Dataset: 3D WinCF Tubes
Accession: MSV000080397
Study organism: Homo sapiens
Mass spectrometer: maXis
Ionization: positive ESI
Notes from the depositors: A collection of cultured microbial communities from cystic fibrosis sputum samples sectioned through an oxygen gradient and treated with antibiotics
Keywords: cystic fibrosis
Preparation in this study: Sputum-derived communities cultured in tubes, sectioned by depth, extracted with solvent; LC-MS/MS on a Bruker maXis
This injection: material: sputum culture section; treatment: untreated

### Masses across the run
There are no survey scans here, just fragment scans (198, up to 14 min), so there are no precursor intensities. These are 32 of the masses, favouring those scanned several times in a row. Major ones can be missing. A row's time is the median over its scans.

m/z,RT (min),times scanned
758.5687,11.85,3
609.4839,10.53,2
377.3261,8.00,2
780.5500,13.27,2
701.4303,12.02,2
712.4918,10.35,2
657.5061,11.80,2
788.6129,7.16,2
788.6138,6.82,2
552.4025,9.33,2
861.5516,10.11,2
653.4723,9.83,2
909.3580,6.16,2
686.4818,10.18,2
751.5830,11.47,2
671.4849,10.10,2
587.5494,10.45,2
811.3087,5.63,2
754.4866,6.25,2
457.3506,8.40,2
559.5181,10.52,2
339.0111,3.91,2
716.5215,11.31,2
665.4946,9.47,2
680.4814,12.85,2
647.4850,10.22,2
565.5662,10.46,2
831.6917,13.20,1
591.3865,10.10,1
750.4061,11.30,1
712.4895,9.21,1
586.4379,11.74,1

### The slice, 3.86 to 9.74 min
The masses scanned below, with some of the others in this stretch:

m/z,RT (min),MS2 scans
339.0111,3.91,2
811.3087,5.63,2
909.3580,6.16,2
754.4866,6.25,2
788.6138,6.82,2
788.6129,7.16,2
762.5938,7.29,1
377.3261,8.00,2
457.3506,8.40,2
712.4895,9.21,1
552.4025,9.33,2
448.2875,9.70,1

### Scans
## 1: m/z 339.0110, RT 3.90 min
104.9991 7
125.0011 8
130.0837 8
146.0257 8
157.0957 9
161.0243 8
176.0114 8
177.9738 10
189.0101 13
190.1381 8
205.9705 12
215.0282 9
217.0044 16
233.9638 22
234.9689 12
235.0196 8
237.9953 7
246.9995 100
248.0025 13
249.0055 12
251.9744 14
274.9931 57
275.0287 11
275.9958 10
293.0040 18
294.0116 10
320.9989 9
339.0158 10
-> Neutral losses: CH2O2 to 293.0040, CH2O2 + H2O to 274.9931. Ranked ion formulas (unconfirmed): C13H11N2O5S2+, score 0.62. The first would be C13H10N2O5S2 as [M+H]+. Assuming C13H11N2O5S2+: assigned product ions: 320.9989 C13H9N2O4S2+, 293.0040 C12H9N2O3S2+, 274.9931 C12H7N2O2S2+, 246.9995 C11H7N2OS2+, 189.0101 C9H5N2OS+, 104.9991 C3H5O2S+. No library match.

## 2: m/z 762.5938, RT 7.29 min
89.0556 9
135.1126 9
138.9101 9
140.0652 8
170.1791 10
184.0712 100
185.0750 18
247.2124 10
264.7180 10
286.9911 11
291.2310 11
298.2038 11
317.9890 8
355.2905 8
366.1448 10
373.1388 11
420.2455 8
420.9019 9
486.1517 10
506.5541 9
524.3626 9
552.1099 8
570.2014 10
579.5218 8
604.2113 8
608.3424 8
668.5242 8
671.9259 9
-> A weak lead: PC 34:0, C42H84NO8P, [M+H]+. A better scan would help confirm this.
Fragment ions: 291.2310 C19H31O2+ | 668.5242 C35H75NO8P+ loss of C7H10

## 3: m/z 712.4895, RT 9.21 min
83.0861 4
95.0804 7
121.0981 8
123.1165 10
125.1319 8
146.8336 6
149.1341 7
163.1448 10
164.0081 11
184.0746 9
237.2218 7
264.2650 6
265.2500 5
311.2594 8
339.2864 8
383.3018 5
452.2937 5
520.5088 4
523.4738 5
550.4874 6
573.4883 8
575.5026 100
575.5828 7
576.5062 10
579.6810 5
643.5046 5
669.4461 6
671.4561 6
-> Best ion formula, uncertain: C39H71NO8P+. Likely class: Glycerophospholipids.
Fragment ions: 83.0861 C6H11+ | 123.1165 C9H15+ | 125.1319 C9H17+ | 237.2218 C16H29O+ | 265.2500 C18H33O+ | 339.2864 C21H39O3+ | 452.2937 C25H43NO4P+ | 520.5088 C34H66NO2+ loss of C5H5O6P | 573.4883 C37H65O4+ loss of C2H6NO4P | 575.5026 C37H67O4+ loss of C2H4NO4P | 669.4461 C37H66O8P+ loss of C2H5N

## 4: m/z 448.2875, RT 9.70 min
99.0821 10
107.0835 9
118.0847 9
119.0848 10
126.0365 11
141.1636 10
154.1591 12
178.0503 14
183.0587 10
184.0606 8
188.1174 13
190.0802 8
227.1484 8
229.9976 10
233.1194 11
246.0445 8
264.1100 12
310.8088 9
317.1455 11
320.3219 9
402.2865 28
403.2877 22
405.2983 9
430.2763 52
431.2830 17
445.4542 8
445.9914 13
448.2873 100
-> Neutral losses: H2O to 430.2763. Small ions: 154.1591 C10H20N+, 141.1636 C10H21+, 118.0847 C5H12NO2+. No confident formula. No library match.

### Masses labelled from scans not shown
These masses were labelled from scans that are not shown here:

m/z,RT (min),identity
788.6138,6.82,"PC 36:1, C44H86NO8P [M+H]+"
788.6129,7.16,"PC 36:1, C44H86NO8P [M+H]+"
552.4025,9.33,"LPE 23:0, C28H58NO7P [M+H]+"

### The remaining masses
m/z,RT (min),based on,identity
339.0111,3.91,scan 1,unknown
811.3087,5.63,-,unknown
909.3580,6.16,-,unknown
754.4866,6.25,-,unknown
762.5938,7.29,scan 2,"tentatively PC 34:0, C42H84NO8P [M+H]+"
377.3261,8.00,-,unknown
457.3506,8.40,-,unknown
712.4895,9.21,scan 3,tentatively C39H71NO8P+
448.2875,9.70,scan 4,unknown